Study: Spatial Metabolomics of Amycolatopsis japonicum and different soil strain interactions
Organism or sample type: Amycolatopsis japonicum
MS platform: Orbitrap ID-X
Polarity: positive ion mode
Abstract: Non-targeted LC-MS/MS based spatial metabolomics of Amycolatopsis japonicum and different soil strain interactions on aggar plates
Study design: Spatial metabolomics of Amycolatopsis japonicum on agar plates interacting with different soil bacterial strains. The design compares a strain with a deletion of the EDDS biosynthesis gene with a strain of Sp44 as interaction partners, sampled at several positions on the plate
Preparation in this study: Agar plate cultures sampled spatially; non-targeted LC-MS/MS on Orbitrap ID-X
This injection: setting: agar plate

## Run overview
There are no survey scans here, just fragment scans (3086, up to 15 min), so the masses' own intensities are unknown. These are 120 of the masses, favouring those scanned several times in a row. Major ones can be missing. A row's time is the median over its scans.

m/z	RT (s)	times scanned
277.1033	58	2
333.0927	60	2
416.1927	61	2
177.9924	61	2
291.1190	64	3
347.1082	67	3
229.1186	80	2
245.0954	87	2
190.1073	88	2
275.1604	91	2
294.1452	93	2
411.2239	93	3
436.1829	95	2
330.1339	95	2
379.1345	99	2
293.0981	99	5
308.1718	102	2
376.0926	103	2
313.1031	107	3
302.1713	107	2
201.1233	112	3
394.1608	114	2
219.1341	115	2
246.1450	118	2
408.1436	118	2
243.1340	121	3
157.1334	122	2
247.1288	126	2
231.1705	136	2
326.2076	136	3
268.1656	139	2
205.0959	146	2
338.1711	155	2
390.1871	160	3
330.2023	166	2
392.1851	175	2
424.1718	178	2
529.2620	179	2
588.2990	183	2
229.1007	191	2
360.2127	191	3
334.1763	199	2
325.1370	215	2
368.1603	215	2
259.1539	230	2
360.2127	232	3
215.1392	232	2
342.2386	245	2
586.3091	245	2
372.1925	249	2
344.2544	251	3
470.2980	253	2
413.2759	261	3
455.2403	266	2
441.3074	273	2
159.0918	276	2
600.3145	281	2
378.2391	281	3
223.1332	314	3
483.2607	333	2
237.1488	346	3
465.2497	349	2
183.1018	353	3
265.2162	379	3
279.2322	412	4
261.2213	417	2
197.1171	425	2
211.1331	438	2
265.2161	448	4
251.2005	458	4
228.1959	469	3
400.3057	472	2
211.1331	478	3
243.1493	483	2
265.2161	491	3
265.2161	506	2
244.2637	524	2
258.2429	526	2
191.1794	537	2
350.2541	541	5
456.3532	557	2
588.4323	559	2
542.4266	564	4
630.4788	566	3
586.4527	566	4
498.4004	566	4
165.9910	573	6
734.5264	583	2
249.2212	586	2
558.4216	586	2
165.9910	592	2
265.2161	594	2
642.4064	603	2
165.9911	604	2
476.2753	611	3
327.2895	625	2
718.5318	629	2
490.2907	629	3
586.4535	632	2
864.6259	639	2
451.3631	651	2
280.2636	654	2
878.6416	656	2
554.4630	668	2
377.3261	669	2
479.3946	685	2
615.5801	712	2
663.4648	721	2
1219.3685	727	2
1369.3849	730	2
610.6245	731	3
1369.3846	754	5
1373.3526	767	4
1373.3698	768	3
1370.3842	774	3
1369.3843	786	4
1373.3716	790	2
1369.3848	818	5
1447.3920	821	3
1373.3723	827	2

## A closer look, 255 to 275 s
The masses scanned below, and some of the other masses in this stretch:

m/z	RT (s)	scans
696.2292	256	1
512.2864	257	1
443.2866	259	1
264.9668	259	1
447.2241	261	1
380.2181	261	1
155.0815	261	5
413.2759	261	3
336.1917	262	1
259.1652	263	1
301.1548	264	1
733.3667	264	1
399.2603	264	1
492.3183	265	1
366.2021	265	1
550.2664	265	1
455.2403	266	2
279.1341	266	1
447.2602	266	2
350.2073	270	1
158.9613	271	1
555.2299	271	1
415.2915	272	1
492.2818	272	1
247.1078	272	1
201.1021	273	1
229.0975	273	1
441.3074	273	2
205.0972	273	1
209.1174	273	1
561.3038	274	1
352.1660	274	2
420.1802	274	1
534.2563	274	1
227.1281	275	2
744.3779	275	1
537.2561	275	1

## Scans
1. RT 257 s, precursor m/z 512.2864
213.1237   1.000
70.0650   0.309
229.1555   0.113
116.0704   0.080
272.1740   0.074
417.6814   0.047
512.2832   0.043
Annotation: Likely formula C27H37N5O5 ([M+H]+, ion C27H38N5O5+).
Structure candidates for C27H37N5O5 [M+H]+, most likely first: 0.05 CC(C)CC(NC(=O)C(N)Cc1c[nH]c2ccccc12)C(=O)N1CCCC1C(=O)N1CCCC1C(=O)O (in silico); 0.05 CCC(C)C(NC(=O)C(N)Cc1c[nH]c2ccccc12)C(=O)N1CCCC1C(=O)N1CCCC1C(=O)O (in silico); 0.90 none of these

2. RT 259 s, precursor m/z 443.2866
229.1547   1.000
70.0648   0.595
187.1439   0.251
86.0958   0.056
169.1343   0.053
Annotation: Likely formula C21H38N4O6 ([M+H]+, ion C21H39N4O6+).

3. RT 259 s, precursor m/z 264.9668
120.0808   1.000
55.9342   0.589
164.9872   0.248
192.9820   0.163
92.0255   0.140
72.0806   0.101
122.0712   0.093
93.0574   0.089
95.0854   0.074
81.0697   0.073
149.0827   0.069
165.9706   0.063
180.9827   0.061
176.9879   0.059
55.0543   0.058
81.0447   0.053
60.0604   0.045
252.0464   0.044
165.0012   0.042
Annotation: Fragments with one fitting formula: 55.0543 C4H7+. No confident formula. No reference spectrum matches.

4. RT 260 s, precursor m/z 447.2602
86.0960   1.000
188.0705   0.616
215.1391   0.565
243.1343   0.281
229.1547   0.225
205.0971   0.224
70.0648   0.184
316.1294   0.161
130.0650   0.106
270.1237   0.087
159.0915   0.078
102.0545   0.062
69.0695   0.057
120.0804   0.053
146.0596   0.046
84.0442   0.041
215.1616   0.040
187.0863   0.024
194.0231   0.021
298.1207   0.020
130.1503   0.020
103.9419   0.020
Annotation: Ion formula probably C23H35N4O5+.

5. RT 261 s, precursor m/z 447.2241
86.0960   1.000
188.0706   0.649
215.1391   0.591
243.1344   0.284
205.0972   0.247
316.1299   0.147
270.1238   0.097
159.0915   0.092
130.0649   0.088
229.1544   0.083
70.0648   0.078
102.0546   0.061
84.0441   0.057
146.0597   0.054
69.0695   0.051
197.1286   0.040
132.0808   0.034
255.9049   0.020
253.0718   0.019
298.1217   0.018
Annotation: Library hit: Neogen; C22H30N4O6; [M+H]+; CCC(C)C(N)C(=O)NC(CCC(=O)O)C(=O)NC(Cc1c[nH]c2ccccc12)C(=O)O. Regioisomers cannot be ruled out by MS2.

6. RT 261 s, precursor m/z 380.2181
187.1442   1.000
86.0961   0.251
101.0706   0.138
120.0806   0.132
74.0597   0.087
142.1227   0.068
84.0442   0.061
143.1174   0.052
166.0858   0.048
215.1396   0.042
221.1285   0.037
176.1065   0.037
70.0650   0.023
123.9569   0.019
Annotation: Likely formula C19H29N3O5 ([M+H]+, ion C19H30N3O5+).
Structure candidates for C19H29N3O5 [M+H]+, most likely first: 0.44 Thr-Ile-Phe, CCC(C)C(NC(=O)C(N)C(C)O)C(=O)NC(Cc1ccccc1)C(=O)O; 0.07 Thr-Leu-Phe, CC(C)CC(NC(=O)C(N)C(C)O)C(=O)NC(Cc1ccccc1)C(=O)O; 0.49 none of these

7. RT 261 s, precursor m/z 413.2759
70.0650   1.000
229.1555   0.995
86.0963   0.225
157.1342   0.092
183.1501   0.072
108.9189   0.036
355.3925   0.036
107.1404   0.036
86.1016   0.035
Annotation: Likely formula C20H36N4O5 ([M+H]+, ion C20H37N4O5+). A better scan would help confirm this.

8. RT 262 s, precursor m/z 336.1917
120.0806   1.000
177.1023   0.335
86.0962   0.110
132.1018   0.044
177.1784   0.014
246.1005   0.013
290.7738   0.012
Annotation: Likely formula C17H25N3O4 ([M+H]+, ion C17H26N3O4+).
Structure candidates for C17H25N3O4 [M+H]+, most likely first: 0.20 Gly-Phe-Leu, CC(C)CC(NC(=O)C(Cc1ccccc1)NC(=O)CN)C(=O)O; 0.06 Gly-Phe-Ile, CCC(C)C(NC(=O)C(Cc1ccccc1)NC(=O)CN)C(=O)O; 0.03 Phe-Gly-Leu, CC(C)CC(NC(=O)CNC(=O)C(N)Cc1ccccc1)C(=O)O; 0.71 none of these

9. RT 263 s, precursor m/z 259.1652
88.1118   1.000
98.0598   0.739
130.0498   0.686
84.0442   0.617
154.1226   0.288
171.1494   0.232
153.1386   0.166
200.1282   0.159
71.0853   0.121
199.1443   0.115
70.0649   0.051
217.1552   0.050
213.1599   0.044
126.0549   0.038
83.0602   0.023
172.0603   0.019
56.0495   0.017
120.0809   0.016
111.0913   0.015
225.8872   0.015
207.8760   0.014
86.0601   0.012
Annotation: Likely formula C12H22N2O4 ([M+H]+, ion C12H23N2O4+).
Structure candidates for C12H22N2O4 [M+H]+, most likely first: 0.09 CCCCCNC(=O)CCC(NC(C)=O)C(=O)O (in silico); 0.04 CC(=O)NC(CCC(=O)NCCC(C)C)C(=O)O (in silico); 0.87 none of these

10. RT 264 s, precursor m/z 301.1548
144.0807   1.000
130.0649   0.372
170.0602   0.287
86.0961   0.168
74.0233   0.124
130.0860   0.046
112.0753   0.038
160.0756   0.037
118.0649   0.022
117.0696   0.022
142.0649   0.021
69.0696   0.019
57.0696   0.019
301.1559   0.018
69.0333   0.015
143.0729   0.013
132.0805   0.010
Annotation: Composition C17H21N2O3+; not identified further.

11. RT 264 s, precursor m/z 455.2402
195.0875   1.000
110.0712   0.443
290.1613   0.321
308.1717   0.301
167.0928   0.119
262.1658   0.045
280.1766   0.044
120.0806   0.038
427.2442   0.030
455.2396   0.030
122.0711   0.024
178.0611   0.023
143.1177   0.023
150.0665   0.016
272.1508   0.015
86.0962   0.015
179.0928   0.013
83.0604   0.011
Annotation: Ion formula probably C23H31N6O4+.

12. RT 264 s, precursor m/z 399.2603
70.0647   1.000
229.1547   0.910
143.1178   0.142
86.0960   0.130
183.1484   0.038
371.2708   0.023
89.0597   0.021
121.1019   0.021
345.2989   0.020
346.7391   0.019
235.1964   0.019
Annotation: [M+H]+ of C19H34N4O5; a weak lead is CCC(C)C(NC(=O)C1CCCN1C(=O)C(NC(=O)C(C)N)C(C)C)C(=O)O or something close to it.
Structure candidates for C19H34N4O5 [M+H]+, most likely first: 0.36 CCC(C)C(NC(=O)C1CCCN1C(=O)C(NC(=O)C(C)N)C(C)C)C(=O)O; 0.03 CC(C)CC(NC(=O)C1CCCN1C(=O)C(NC(=O)C(C)N)C(C)C)C(=O)O (in silico); 0.61 none of these

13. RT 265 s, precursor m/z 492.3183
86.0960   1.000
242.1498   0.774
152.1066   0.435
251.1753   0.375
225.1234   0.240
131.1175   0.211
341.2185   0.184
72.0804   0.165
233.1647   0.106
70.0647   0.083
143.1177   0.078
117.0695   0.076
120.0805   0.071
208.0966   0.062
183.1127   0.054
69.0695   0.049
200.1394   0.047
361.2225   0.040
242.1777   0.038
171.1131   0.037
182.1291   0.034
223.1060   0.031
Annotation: Fragments with one fitting formula: 152.1066 C9H14NO+, 131.1175 C6H15N2O+, 86.0960 C5H12N+, 72.0804 C4H10N+, 70.0647 C4H8N+. Commonly read as 86.0960 (leucine or isoleucine immonium), though other structures fit. Ranked ion formulas (unconfirmed): C25H42N5O5+, score 0.17. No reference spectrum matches.

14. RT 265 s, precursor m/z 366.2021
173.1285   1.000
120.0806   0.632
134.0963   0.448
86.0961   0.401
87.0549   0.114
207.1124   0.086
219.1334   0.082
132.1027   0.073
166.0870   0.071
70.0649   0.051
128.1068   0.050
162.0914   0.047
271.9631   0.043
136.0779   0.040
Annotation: [M+H]+ of C18H27N3O5; a weak lead is Ser-Leu-Phe, CC(C)CC(NC(=O)C(N)CO)C(=O)NC(Cc1ccccc1)C(=O)O or something close to it. Likely class: Polypeptides.
Structure candidates for C18H27N3O5 [M+H]+, most likely first: 0.26 Ser-Leu-Phe, CC(C)CC(NC(=O)C(N)CO)C(=O)NC(Cc1ccccc1)C(=O)O; 0.07 Ser-Ile-Phe, CCC(C)C(NC(=O)C(N)CO)C(=O)NC(Cc1ccccc1)C(=O)O; 0.67 none of these

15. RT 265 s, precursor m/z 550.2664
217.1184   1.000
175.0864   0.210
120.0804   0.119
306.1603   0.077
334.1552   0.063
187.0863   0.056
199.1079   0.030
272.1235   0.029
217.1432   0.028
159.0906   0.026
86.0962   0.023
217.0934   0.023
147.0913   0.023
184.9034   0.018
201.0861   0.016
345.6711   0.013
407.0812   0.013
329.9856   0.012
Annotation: Likely formula C29H35N5O6 ([M+H]+, ion C29H36N5O6+).
Structure candidates for C29H35N5O6 [M+H]+, most likely first: 0.21 CC(O)C(NC(=O)C1CCCN1C(=O)C(Cc1c[nH]c2ccccc12)NC(=O)C(N)Cc1ccccc1)C(=O)O (in silico); 0.79 none of these

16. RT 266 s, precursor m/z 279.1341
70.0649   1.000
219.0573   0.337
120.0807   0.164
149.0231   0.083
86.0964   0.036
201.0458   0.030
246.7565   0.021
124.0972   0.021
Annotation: [M+H]+ of C14H18N2O4; a weak lead is prolyltyrosine, O=C(O)C(Cc1ccc(O)cc1)NC(=O)C1CCCN1 or something close to it. Likely class: Carboxylic acids and derivatives.
Structure candidates for C14H18N2O4 [M+H]+, most likely first: 0.30 prolyltyrosine, O=C(O)C(Cc1ccc(O)cc1)NC(=O)C1CCCN1; 0.03 O=CN(C1CCCN1)C(Cc1ccc(O)cc1)C(=O)O; 0.67 none of these

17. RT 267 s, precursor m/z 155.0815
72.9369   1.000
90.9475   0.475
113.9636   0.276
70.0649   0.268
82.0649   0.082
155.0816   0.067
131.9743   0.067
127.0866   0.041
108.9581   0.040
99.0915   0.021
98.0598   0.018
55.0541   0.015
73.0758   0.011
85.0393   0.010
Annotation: Ion formula probably C7H11N2O2+. Some main peaks are unassigned, so the spectrum may be mixed.

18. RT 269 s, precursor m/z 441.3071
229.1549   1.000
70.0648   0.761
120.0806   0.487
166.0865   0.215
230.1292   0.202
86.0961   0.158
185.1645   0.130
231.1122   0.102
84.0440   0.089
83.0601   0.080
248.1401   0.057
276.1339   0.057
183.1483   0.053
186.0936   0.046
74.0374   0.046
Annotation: Likely formula C22H40N4O5 ([M+H]+, ion C22H41N4O5+).

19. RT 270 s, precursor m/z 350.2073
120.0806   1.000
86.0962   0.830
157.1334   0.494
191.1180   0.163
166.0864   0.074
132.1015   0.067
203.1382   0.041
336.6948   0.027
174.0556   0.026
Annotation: Likely formula C18H27N3O4 ([M+H]+, ion C18H28N3O4+).
Structure candidates for C18H27N3O4 [M+H]+, most likely first: 0.16 Ala-Phe-Leu, CC(C)CC(NC(=O)C(Cc1ccccc1)NC(=O)C(C)N)C(=O)O; 0.12 Ala-Phe-Ile, CCC(C)C(NC(=O)C(Cc1ccccc1)NC(=O)C(C)N)C(=O)O; 0.72 none of these

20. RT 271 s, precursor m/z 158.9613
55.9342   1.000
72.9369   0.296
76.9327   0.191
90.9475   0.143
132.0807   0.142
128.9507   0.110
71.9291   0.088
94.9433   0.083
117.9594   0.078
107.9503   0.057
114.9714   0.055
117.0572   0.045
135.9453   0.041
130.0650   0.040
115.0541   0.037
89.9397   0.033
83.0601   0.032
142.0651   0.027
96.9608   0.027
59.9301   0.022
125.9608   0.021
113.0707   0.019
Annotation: Likely inorganic or metal-containing ion.

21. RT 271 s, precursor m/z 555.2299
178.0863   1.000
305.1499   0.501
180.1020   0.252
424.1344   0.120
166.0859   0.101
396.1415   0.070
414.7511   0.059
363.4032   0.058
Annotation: Ranked ion formulas (unconfirmed): C24H35N4O11+, score 0.11. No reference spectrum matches.

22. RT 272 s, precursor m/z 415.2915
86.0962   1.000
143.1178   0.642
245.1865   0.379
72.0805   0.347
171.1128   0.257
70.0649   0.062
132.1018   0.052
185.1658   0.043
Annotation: [M+H]+ of C20H38N4O5; a weak lead is CC(C)CC(NC(=O)C(CC(C)C)NC(=O)C(NC(=O)C(C)N)C(C)C)C(=O)O or something close to it. Likely class: Polypeptides.

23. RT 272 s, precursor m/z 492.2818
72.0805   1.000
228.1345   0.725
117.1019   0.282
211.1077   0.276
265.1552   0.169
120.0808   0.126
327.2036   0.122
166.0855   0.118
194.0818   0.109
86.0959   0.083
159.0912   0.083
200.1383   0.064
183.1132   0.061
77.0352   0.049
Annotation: Likely formula C24H37N5O6 ([M+H]+, ion C24H38N5O6+).
Structure candidates for C24H37N5O6 [M+H]+, most likely first: 0.15 CC(C)C(N)C(=O)NC(CCC(N)=O)C(=O)NC(C(=O)NC(Cc1ccccc1)C(=O)O)C(C)C (in silico); 0.85 none of these

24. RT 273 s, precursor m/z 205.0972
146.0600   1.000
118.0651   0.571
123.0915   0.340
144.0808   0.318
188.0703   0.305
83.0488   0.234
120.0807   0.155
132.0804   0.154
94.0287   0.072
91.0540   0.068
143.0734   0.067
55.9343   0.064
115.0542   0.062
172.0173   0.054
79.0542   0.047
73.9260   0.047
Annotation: Neutral losses: NH3 to 188.0703. Likely formula C11H12N2O2 ([M+H]+, ion C11H13N2O2+). Likely class: Indoles and derivatives.

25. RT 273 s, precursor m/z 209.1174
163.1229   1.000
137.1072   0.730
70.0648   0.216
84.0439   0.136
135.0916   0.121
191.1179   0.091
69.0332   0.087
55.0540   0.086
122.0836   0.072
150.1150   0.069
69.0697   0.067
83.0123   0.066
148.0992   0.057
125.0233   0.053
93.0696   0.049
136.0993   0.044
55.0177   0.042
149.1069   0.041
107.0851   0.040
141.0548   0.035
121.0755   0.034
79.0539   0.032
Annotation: Fragments with one fitting formula: 163.1229 C10H15N2+, 137.1072 C8H13N2+, 135.0916 C8H11N2+, 70.0648 C4H8N+, 69.0332 C4H5O+. Commonly read as 70.0648 (proline immonium), though other structures fit. No confident formula. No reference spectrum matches.

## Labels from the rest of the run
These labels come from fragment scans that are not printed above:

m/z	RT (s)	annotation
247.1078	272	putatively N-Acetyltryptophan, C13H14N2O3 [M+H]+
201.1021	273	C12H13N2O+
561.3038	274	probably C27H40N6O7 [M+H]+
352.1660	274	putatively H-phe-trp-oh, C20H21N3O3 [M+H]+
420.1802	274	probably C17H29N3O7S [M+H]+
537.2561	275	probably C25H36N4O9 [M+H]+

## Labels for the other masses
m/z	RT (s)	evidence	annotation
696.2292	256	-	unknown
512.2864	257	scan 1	probably C27H37N5O5 [M+H]+
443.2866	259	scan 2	probably C21H38N4O6 [M+H]+
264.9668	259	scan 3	unknown
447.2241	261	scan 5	putatively Neogen or an isomer, C22H30N4O6 [M+H]+
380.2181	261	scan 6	probably C19H29N3O5 [M+H]+
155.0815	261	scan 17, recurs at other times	tentatively C7H11N2O2+ (the spectrum may be mixed) (perhaps background, or a peak's tail)
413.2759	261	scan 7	probably C20H36N4O5 [M+H]+
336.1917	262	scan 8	probably C17H25N3O4 [M+H]+
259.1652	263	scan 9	probably C12H22N2O4 [M+H]+
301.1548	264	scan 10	C17H21N2O3+
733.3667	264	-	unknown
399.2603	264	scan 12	tentatively CCC(C)C(NC(=O)C1CCCN1C(=O)C(NC(=O)C(C)N)C(C)C)C(=O)O or an isomer, C19H34N4O5 [M+H]+
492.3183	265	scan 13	unknown
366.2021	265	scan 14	tentatively Ser-Leu-Phe or an isomer, C18H27N3O5 [M+H]+
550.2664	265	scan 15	probably C29H35N5O6 [M+H]+
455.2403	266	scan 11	tentatively C23H31N6O4+
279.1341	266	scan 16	tentatively prolyltyrosine or an isomer, C14H18N2O4 [M+H]+
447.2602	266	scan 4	tentatively C23H35N4O5+
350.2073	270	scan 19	probably C18H27N3O4 [M+H]+
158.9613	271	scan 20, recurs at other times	probably an inorganic or metal-containing ion (perhaps background, or a peak's tail)
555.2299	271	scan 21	unknown
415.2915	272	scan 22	tentatively CC(C)CC(NC(=O)C(CC(C)C)NC(=O)C(NC(=O)C(C)N)C(C)C)C(=O)O or an isomer, C20H38N4O5 [M+H]+
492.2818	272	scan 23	probably C24H37N5O6 [M+H]+
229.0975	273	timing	probably [M+H-H2O]+ of the molecule that gives 247.1078 (putatively N-Acetyltryptophan)
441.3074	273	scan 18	probably C22H40N4O5 [M+H]+
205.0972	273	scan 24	probably C11H12N2O2 [M+H]+
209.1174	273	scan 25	unknown
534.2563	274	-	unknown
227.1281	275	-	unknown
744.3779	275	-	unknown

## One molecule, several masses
- At 272 s, 2 masses probably come from one molecule, putatively N-Acetyltryptophan (C13H14N2O3): 247.1078 [M+H]+ and 229.0975 [M+H-H2O]+.